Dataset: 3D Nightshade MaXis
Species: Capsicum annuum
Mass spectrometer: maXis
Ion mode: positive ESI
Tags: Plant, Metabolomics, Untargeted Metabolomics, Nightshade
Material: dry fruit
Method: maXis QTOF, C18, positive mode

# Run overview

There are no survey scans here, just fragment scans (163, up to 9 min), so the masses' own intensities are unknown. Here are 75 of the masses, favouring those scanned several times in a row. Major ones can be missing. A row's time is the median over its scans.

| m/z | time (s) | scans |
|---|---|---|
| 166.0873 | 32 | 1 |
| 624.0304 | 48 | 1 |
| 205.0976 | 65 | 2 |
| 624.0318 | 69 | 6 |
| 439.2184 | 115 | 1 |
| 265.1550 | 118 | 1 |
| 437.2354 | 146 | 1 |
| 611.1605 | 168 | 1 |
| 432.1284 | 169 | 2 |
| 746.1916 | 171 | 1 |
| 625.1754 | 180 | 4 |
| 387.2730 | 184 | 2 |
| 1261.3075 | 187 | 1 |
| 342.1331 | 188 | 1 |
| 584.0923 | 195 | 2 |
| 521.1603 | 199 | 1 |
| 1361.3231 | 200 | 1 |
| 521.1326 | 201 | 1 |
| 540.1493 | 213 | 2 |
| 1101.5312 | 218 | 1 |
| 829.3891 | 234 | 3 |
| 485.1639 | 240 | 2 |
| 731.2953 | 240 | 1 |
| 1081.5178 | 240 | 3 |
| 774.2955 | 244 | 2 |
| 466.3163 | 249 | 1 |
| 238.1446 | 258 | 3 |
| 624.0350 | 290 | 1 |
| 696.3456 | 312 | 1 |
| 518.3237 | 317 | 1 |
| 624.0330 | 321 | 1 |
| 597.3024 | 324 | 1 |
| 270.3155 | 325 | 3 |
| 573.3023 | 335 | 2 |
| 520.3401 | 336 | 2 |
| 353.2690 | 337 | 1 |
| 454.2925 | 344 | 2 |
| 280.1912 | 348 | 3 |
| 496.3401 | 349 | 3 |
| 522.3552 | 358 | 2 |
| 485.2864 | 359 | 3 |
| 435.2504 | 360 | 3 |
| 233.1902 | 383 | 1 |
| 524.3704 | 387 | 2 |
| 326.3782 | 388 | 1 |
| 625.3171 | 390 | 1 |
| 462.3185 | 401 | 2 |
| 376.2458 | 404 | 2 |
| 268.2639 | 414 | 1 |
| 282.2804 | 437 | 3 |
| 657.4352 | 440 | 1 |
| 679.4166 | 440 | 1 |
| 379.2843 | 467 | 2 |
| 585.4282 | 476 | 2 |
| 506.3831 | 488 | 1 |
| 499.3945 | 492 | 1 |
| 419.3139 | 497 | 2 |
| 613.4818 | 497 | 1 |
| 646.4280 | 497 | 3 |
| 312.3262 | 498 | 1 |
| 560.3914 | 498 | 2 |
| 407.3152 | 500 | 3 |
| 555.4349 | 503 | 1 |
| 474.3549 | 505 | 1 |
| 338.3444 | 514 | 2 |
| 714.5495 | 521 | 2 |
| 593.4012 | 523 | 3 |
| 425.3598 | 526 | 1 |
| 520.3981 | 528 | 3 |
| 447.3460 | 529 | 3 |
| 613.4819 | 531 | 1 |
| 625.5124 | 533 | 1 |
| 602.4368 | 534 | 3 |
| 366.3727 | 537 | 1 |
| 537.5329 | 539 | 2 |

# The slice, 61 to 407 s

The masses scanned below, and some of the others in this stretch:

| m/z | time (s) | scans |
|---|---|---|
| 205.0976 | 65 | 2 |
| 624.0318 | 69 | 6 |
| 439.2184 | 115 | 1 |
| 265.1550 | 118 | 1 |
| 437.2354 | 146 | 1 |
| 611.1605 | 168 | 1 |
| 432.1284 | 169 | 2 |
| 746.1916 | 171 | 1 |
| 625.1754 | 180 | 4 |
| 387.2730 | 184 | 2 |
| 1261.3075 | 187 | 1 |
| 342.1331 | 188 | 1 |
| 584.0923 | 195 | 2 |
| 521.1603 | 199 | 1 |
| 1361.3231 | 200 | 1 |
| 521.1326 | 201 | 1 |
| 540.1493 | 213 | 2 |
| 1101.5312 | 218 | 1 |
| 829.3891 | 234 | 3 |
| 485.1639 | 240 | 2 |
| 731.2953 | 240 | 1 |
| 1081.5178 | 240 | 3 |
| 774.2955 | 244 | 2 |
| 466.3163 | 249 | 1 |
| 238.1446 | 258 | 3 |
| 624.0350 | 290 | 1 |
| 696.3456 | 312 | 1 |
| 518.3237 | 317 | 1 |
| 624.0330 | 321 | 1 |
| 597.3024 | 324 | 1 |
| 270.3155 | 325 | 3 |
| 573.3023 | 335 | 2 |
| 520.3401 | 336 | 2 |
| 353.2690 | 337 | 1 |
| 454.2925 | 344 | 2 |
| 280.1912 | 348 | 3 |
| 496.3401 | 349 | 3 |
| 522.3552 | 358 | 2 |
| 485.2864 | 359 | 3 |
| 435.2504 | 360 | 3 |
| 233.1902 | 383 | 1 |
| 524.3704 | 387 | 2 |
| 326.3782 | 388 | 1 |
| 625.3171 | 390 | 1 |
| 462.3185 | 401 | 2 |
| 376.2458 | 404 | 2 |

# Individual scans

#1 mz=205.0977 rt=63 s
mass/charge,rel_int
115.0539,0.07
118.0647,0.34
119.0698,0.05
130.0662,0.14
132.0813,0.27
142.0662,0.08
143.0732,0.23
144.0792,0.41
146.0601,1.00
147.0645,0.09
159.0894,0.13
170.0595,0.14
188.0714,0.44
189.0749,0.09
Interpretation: Level 2: Tryptophan | C11H12N2O2 | [M+H]+ | c1ccc2c(CC(N)C(=O)O)c[nH]c2c1 Regioisomers cannot be ruled out by MS2.
Annotated peaks:
- 118.0647 C8H8N+ loss of C3H5NO2
- 130.0662 C9H8N+ indolylmethyl (quinolinium)
- 132.0813 C9H10N+ loss of C2H3NO2
- 142.0662 C10H8N+ loss of CH5NO2
- 143.0732 C10H9N+•
- 146.0601 C9H8NO+ loss of C2H5NO
- 170.0595 C11H8NO+ loss of H2O + NH3
- 188.0714 C11H10NO2+ loss of NH3

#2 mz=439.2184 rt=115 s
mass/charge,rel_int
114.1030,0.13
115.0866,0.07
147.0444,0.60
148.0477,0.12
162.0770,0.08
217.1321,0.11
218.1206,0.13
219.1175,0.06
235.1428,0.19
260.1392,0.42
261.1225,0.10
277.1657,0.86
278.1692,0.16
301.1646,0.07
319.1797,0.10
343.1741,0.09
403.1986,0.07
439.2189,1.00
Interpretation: C20H31N4O7+; most likely C20H30N4O7 as [M+H]+. No structure assigned. (p = 0.98).
Candidates for C20H30N4O7 [M+H]+, with the chance of each:
- 0.15 N=C(NCCCCNC(=O)C=Cc1ccc(O)cc1)NC1OC(CO)C(O)C(O)C1O (in silico)
- 0.85 other
Annotated peaks:
- 114.1030 C5H12N3+
- 115.0866 C5H11N2O+
- 147.0444 C9H7O2+
- 162.0770 C6H12NO4+
- 219.1175 C17H15+
- 260.1392 C14H18N3O2+
- 301.1646 C15H25O6+
- 343.1741 C17H27O7+ loss of C3H4N4
- 403.1986 C20H27N4O5+ loss of 2 H2O
- 439.2189 C20H31N4O7+ precursor

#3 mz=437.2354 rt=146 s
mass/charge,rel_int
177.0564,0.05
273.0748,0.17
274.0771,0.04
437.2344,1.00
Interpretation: The ion is C18H38NaO10+. This ion alone may not settle the call.

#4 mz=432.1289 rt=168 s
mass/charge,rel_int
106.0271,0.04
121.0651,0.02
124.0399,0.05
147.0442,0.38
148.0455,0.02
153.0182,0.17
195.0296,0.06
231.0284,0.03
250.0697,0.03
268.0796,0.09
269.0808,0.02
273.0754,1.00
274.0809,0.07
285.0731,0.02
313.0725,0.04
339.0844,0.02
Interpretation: Best ion formula, uncertain: C21H22NO9+. This scan alone may not settle the call. (p = 0.78).
Annotated peaks:
- 124.0399 C6H6NO2+
- 147.0442 C9H7O2+
- 153.0182 C7H5O4+
- 195.0296 C9H7O5+
- 273.0754 C15H13O5+
- 313.0725 C17H13O6+

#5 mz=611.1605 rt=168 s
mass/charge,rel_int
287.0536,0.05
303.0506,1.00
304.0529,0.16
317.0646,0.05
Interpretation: The ion is C27H31O16+. (p = 0.99).
Candidates, with the chance of each:
- 0.12 Delphinidin 3-rutinoside, CC1OC(OCC2OC(Oc3cc4c(O)cc(O)cc4[o+]c3-c3cc(O)c(O)c(O)c3)C(O)C(O)C2O)C(O)C(O)C1O as [M]+
- 0.05 CC1OC(OC2C(Oc3cc4c(O)cc(O)cc4[o+]c3-c3cc(O)c(O)c(O)c3)OC(CO)C(O)C2O)C(O)C(O)C1O as [M]+
- 0.03 RUTIN, CC1OC(OCC2OC(Oc3c(-c4ccc(O)c(O)c4)oc4cc(O)cc(O)c4c3=O)C(O)C(O)C2O)C(O)C(O)C1O as [M+H]+
- 0.80 other
Annotated peaks:
- 303.0506 C15H11O7+
- 317.0646 C16H13O7+

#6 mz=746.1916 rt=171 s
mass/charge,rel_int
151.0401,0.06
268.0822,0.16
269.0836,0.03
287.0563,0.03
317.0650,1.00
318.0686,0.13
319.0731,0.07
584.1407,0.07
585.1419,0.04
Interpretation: Formula candidates: C27H41NO21P+ 0.16; C32H37NNaO18+ 0.10.

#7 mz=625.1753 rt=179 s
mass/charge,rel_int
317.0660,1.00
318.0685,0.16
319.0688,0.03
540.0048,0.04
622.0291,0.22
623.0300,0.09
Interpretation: The ion is C28H33O16+. (p = 1.00).
Annotated peaks:
- 317.0660 C16H13O7+

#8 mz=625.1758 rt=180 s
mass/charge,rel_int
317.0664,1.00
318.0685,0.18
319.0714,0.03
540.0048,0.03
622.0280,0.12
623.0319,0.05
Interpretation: The ion is C28H33O16+. (p = 1.00). Class: Flavonoids.
Annotated peaks:
- 317.0664 C16H13O7+

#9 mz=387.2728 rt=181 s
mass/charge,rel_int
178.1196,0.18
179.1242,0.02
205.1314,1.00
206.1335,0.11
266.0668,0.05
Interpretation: The ion is C20H36N4NaO2+. (p = 0.98).
Annotated peaks:
- 205.1314 C10H18N2NaO+

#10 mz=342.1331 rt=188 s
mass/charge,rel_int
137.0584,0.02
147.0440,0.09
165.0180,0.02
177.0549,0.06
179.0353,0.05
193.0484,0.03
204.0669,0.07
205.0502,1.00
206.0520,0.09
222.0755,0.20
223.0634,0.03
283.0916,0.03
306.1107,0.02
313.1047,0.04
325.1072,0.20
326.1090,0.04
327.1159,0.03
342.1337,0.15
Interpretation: [M+H]+ of C19H19NO5, probably O=C1CC(c2ccc(O)cc2)Oc2cc(O)c(C3CCCN3)c(O)c21. (p = 0.76).
Candidates for C19H19NO5 [M+H]+, with the chance of each:
- 0.76 O=C1CC(c2ccc(O)cc2)Oc2cc(O)c(C3CCCN3)c(O)c21
- 0.24 other
Annotated peaks:
- 147.0440 C9H7O2+
- 177.0549 C10H9O3+
- 179.0353 C9H7O4+
- 204.0669 C11H10NO3+
- 205.0502 C11H9O4+
- 222.0755 C11H12NO4+
- 325.1072 C19H17O5+ loss of NH3
- 342.1337 C19H20NO5+ precursor

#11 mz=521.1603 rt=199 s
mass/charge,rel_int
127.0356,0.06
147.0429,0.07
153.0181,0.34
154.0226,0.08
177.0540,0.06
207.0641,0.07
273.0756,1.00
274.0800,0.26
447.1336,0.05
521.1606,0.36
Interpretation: C23H30NaO12+; most likely C23H30O12 as [M+Na]+. No structure assigned. This scan alone may not settle the call. (p = 0.84).
Annotated peaks:
- 147.0429 C7H8NaO2+
- 153.0181 C7H5O4+
- 207.0641 C9H12NaO4+
- 447.1336 C22H23O10+
- 521.1606 C23H30NaO12+ precursor

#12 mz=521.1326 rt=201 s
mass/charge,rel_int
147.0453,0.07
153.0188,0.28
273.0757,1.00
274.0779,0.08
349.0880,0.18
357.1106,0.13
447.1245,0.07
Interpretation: C24H25O13+; most likely C24H24O13 as [M+H]+. No structure assigned. (p = 0.92). Class: Flavonoids.
Candidates for C24H24O13 [M+H]+, with the chance of each:
- 0.48 O=C(O)CC(=O)OCC1OC(Oc2cc(O)c3c(c2)OC(c2ccc(O)cc2)CC3=O)C(O)C(O)C1O
- 0.04 O=C(O)CC(=O)OCC1OC(Oc2ccc(C3CC(=O)c4c(O)cc(O)cc4O3)cc2)C(O)C(O)C1O (in silico)
- 0.48 other
Annotated peaks:
- 147.0453 C9H7O2+
- 153.0188 C7H5O4+
- 273.0757 C15H13O5+

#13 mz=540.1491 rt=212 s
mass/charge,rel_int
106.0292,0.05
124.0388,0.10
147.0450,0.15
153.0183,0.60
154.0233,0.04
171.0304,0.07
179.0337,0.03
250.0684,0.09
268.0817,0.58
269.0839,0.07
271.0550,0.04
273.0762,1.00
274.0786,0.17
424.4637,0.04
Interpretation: C27H26NO11+; most likely C27H25NO11 as [M+H]+. No structure assigned. (p = 0.97).
Candidates for C27H25NO11 [M+H]+, with the chance of each:
- 0.23 O=C(OCC1OC(Oc2cc(O)c3c(c2)OC(c2ccc(O)cc2)CC3=O)C(O)C(O)C1O)c1cccnc1 (in silico)
- 0.77 other
Annotated peaks:
- 106.0292 C6H4NO+
- 124.0388 C6H6NO2+
- 147.0450 C9H7O2+
- 153.0183 C7H5O4+
- 171.0304 C7H7O5+
- 268.0817 C12H14NO6+
- 273.0762 C15H13O5+

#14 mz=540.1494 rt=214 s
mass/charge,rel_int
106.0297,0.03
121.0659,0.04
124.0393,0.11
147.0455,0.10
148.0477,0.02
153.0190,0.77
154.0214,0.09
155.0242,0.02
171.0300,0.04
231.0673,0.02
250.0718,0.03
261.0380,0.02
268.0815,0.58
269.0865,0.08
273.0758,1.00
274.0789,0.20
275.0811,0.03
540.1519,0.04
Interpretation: The ion is C27H26NO11+. (p = 0.97).
Annotated peaks:
- 121.0659 C8H9O+
- 124.0393 C6H6NO2+
- 147.0455 C9H7O2+
- 153.0190 C7H5O4+
- 171.0300 C7H7O5+
- 268.0815 C12H14NO6+
- 273.0758 C15H13O5+
- 540.1519 C27H26NO11+ precursor

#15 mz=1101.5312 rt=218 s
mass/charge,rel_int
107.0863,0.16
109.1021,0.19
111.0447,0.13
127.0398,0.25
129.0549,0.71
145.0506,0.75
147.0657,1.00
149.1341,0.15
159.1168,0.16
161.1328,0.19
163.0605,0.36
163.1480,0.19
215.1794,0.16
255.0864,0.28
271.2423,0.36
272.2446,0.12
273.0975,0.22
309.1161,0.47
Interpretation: C50H85O26+; most likely C50H84O26 as [M+H]+. No structure assigned. (p = 0.96).
Candidates for C50H84O26 [M+H]+, with the chance of each:
- 0.20 C=CC(C)(CCC=C(C)CCC=C(C)CCC=C(C)COC1OC(COC2OC(C)C(O)C(O)C2O)C(O)C(O)C1OC1OC(CO)C(O)C(O)C1O)OC1OC(CO)C(O)C(O)C1OC1OC(CO)C(O)C(O)C1O
- 0.17 Capsianoside III, C=CC(C)(CCC=C(C)CCC=C(C)CCC=C(C)COC1OC(CO)C(O)C(O)C1OC1OC(COC2OC(C)C(O)C(O)C2O)C(O)C(O)C1O)OC1OC(CO)C(O)C(O)C1OC1OC(CO)C(O)C(O)C1O
- 0.05 C=CC(C)(CCC=C(C)CCC=C(C)CCC=C(C)COC1OC(COC2OC(C)C(O)C(O)C2O)C(O)C(O)C1OC1OC(CO)C(O)C(O)C1O)OC1OC(CO)C(OC2OC(CO)C(O)C(O)C2O)C(O)C1O
- 0.04 C=CC(C)(CCC=C(C)CCC=C(C)C(O)CC=C(C)COC1OC(COC2OC(C)C(O)C(O)C2O)C(OC2OC(C)C(O)C(O)C2O)C(O)C1O)OC1OC(CO)C(O)C(O)C1OC1OC(CO)C(O)C(O)C1O
- 0.54 other
Annotated peaks:
- 107.0863 C8H11+
- 109.1021 C8H13+
- 111.0447 C6H7O2+
- 127.0398 C6H7O3+
- 129.0549 C6H9O3+
- 145.0506 C6H9O4+
- 147.0657 C6H11O4+
- 149.1341 C11H17+
- 159.1168 C12H15+
- 161.1328 C12H17+
- 163.0605 C6H11O5+
- 163.1480 C12H19+
- 215.1794 C16H23+
- 255.0864 C12H15O6+
- 271.2423 C20H31+
- 273.0975 C12H17O7+

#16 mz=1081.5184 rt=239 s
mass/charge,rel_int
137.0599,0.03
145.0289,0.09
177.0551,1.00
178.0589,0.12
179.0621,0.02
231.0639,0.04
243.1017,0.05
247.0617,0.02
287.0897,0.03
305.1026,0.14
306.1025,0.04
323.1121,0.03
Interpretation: Best ion formula, uncertain: C54H81O22+. This ion alone may not settle the call. (p = 0.67).
Annotated peaks:
- 145.0289 C9H5O2+
- 177.0551 C10H9O3+
- 243.1017 C15H15O3+
- 305.1026 C16H17O6+

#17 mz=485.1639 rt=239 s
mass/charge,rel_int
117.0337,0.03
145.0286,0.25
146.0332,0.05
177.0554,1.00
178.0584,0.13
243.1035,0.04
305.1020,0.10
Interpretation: The ion is C22H29O12+. (p = 0.99).
Annotated peaks:
- 145.0286 C9H5O2+
- 177.0554 C10H9O3+
- 243.1035 C15H15O3+
- 305.1020 C16H17O6+

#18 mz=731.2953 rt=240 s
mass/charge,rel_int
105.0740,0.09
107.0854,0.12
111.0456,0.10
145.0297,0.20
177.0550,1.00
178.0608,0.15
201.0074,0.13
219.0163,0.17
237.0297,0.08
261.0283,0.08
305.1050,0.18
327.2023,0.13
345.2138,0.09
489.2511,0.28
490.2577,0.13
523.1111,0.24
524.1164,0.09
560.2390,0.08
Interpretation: Fragments with one fitting formula: 111.0456 C6H7O2+. Formula candidates: C41H44N2NaO9+ 0.16; C38H43N4O11+ 0.13.

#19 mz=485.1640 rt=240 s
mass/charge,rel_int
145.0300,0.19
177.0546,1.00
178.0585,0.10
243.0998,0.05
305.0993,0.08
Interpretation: The ion is C22H29O12+. (p = 0.99).
Annotated peaks:
- 145.0300 C9H5O2+
- 177.0546 C10H9O3+

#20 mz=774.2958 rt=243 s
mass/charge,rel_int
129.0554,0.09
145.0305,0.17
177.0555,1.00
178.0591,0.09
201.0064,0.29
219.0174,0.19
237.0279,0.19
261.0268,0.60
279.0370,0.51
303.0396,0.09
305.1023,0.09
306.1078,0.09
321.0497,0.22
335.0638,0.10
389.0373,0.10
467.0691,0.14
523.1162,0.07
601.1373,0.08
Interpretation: Best ion formula, uncertain: C38H48NO16+. (p = 0.69).
Annotated peaks:
- 129.0554 C6H9O3+
- 177.0555 C10H9O3+
- 237.0279 C10H7NO6+•
- 261.0268 C9H9O9+
- 279.0370 C9H11O10+
- 305.1023 C16H17O6+
- 321.0497 C14H11NO8+•
- 335.0638 C12H15O11+
- 467.0691 C16H19O16+

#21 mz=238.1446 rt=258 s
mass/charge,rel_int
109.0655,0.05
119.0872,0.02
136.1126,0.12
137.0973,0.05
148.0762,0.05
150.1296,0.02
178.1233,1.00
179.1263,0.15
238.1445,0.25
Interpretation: C13H20NO3+; most likely C13H19NO3 as [M+H]+. No structure assigned. (p = 0.86).
Annotated peaks:
- 109.0655 C7H9O+
- 136.1126 C9H14N+
- 137.0973 C9H13O+
- 148.0762 C9H10NO+ loss of C4H10O2
- 178.1233 C11H16NO+ loss of C2H4O2
- 238.1445 C13H20NO3+ precursor

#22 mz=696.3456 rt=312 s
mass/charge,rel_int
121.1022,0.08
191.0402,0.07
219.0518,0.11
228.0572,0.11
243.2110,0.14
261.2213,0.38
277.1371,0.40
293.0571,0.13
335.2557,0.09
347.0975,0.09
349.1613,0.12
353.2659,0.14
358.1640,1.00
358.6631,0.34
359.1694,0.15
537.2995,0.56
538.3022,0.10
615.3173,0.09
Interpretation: Fragments with one fitting formula: 121.1022 C9H13+.

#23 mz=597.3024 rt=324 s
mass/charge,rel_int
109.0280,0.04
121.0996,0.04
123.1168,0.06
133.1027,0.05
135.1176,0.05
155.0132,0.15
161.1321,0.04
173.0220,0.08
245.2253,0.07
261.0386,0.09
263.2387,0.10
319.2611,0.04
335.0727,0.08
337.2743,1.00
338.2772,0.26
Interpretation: Tentatively the lipid LPI 18:2 (C27H49O12P, [M+H]+). (p = 0.66).
Annotated peaks:
- 109.0280 C6H5O2+
- 123.1168 C9H15+
- 133.1027 C10H13+
- 135.1176 C10H15+
- 161.1321 C12H17+
- 173.0220 C3H10O6P+
- 263.2387 C18H31O+
- 335.0727 C9H20O11P+
- 337.2743 C21H37O3+

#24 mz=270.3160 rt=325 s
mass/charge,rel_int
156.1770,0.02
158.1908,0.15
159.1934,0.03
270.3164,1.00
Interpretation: [M]+ of C18H40N, probably Dimethyldioctylammonium, CCCCCCCC[N+](C)(C)CCCCCCCC. (p = 0.83).
Candidates for C18H40N [M]+, with the chance of each:
- 0.83 Dimethyldioctylammonium, CCCCCCCC[N+](C)(C)CCCCCCCC
- 0.17 other
Annotated peaks:
- 158.1908 C10H24N+
- 270.3164 C18H40N+ precursor

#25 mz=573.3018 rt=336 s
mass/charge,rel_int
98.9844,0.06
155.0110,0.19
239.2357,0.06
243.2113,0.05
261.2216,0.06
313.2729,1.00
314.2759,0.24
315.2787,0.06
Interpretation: Likely the lipid LPI 16:0 (C25H49O12P, [M+H]+). (p = 0.89).
Annotated peaks:
- 98.9844 H4O4P+
- 155.0110 C3H8O5P+
- 243.2113 C18H27+
- 261.2216 C18H29O+
- 313.2729 C19H37O3+

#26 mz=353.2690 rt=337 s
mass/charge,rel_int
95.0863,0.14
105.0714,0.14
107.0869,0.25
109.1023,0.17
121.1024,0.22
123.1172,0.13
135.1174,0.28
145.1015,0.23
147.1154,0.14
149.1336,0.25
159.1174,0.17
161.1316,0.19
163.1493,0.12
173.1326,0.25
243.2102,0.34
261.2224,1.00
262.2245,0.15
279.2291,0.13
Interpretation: The ion is C21H37O4+. (p = 1.00).
Annotated peaks:
- 95.0863 C7H11+
- 105.0714 C8H9+
- 107.0869 C8H11+
- 109.1023 C8H13+
- 121.1024 C9H13+
- 123.1172 C9H15+
- 135.1174 C10H15+
- 145.1015 C11H13+
- 149.1336 C11H17+
- 159.1174 C12H15+
- 163.1493 C12H19+
- 173.1326 C13H17+
- 243.2102 C18H27+
- 261.2224 C18H29O+ loss of C3H8O3

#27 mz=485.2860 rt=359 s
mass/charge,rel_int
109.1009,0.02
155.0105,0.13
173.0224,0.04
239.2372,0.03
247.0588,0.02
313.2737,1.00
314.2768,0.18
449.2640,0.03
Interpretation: Lipid LPG 16:0 (C22H45O9P, [M+H]+), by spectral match.
Annotated peaks:
- 109.1009 C8H13+
- 155.0105 C3H8O5P+
- 173.0224 C3H10O6P+
- 239.2372 C16H31O+
- 247.0588 C6H16O8P+
- 313.2737 C19H37O3+

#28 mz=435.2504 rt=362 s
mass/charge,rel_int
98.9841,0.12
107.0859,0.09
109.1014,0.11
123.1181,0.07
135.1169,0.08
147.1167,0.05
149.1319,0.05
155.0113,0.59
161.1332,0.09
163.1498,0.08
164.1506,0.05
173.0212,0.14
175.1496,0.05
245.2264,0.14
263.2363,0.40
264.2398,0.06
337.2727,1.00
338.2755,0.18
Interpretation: Tentatively the lipid LPA 18:2 (C21H39O7P, [M+H]+). (p = 0.54).
Annotated peaks:
- 98.9841 H4O4P+
- 107.0859 C8H11+
- 109.1014 C8H13+
- 123.1181 C9H15+
- 135.1169 C10H15+
- 147.1167 C11H15+
- 149.1319 C11H17+
- 155.0113 C3H8O5P+
- 161.1332 C12H17+
- 163.1498 C12H19+
- 173.0212 C3H10O6P+
- 175.1496 C13H19+
- 245.2264 C18H29+
- 263.2363 C18H31O+
- 337.2727 C21H37O3+ loss of H3PO4

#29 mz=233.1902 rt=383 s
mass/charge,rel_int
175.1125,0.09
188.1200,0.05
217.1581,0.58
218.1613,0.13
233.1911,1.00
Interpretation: C16H25O+; most likely C16H24O as [M+H]+. No structure assigned. (p = 0.71).
Annotated peaks:
- 175.1125 C12H15O+ loss of C4H10
- 217.1581 C15H21O+ loss of CH4
- 233.1911 C16H25O+ precursor

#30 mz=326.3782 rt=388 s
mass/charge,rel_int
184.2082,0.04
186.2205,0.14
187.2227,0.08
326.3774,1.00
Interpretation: The ion is C22H48N+. This scan alone may not settle the call.

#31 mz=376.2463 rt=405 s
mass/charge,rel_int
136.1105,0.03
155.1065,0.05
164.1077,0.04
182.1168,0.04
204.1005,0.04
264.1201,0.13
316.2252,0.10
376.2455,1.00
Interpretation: C20H35NNaO4+; most likely C20H35NO4 as [M+Na]+. No structure assigned. (p = 0.72).
Annotated peaks:
- 136.1105 C7H15NNa+
- 155.1065 C9H15O2+
- 164.1077 C10H14NO+
- 182.1168 C8H17NNaO2+
- 204.1005 C10H15NNaO2+
- 264.1201 C12H19NNaO4+
- 316.2252 C18H31NNaO2+ loss of C2H4O2
- 376.2455 C20H35NNaO4+ precursor

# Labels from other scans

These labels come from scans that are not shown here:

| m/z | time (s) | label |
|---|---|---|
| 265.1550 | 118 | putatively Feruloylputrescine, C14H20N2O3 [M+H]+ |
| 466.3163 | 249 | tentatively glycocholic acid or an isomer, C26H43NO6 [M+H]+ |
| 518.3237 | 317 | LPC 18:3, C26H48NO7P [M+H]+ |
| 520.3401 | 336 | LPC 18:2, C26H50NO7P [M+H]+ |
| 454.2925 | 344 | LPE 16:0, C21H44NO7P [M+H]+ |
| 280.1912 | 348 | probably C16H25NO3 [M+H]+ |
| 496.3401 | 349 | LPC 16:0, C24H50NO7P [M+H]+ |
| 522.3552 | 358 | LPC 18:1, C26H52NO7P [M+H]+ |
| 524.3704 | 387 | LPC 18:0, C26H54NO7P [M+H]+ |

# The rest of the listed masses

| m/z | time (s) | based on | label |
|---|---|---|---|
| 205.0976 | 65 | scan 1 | putatively Tryptophan, C11H12N2O2 [M+H]+ |
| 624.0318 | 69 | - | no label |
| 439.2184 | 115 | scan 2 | probably C20H30N4O7 [M+H]+ |
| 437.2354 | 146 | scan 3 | probably C18H38NaO10+ |
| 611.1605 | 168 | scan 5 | C27H31O16+ |
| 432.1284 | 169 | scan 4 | tentatively C21H22NO9+ |
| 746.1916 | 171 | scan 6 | no label |
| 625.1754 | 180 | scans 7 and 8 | C28H33O16+ |
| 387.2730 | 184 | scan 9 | C20H36N4NaO2+ |
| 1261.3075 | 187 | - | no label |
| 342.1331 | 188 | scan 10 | likely O=C1CC(c2ccc(O)cc2)Oc2cc(O)c(C3CCCN3)c(O)c21, C19H19NO5 [M+H]+ |
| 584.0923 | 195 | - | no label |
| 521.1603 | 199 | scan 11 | probably C23H30O12 [M+Na]+ |
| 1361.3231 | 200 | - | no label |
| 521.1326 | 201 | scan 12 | probably C24H24O13 [M+H]+ |
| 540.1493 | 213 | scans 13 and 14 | probably C27H25NO11 [M+H]+ |
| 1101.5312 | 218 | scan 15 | probably C50H84O26 [M+H]+ |
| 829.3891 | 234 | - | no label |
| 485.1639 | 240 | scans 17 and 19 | C22H29O12+ |
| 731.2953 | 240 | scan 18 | no label |
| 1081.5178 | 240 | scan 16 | tentatively C54H81O22+ |
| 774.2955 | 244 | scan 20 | tentatively C38H48NO16+ |
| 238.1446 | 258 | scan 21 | probably C13H19NO3 [M+H]+ |
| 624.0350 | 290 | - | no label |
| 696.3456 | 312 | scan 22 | no label |
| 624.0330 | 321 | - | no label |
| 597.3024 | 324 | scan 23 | tentatively LPI 18:2, C27H49O12P [M+H]+ |
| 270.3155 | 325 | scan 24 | likely Dimethyldioctylammonium, C18H40N [M]+, usually a lab contaminant |
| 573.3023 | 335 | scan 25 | likely LPI 16:0, C25H49O12P [M+H]+ |
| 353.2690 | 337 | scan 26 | C21H37O4+ |
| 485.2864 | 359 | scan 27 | putatively LPG 16:0, C22H45O9P [M+H]+ |
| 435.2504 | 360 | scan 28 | tentatively LPA 18:2, C21H39O7P [M+H]+ |
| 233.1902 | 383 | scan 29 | probably C16H24O [M+H]+ |
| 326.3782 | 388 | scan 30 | probably C22H48N+ |
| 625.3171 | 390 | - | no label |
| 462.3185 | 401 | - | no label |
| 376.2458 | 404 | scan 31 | probably C20H35NO4 [M+Na]+ |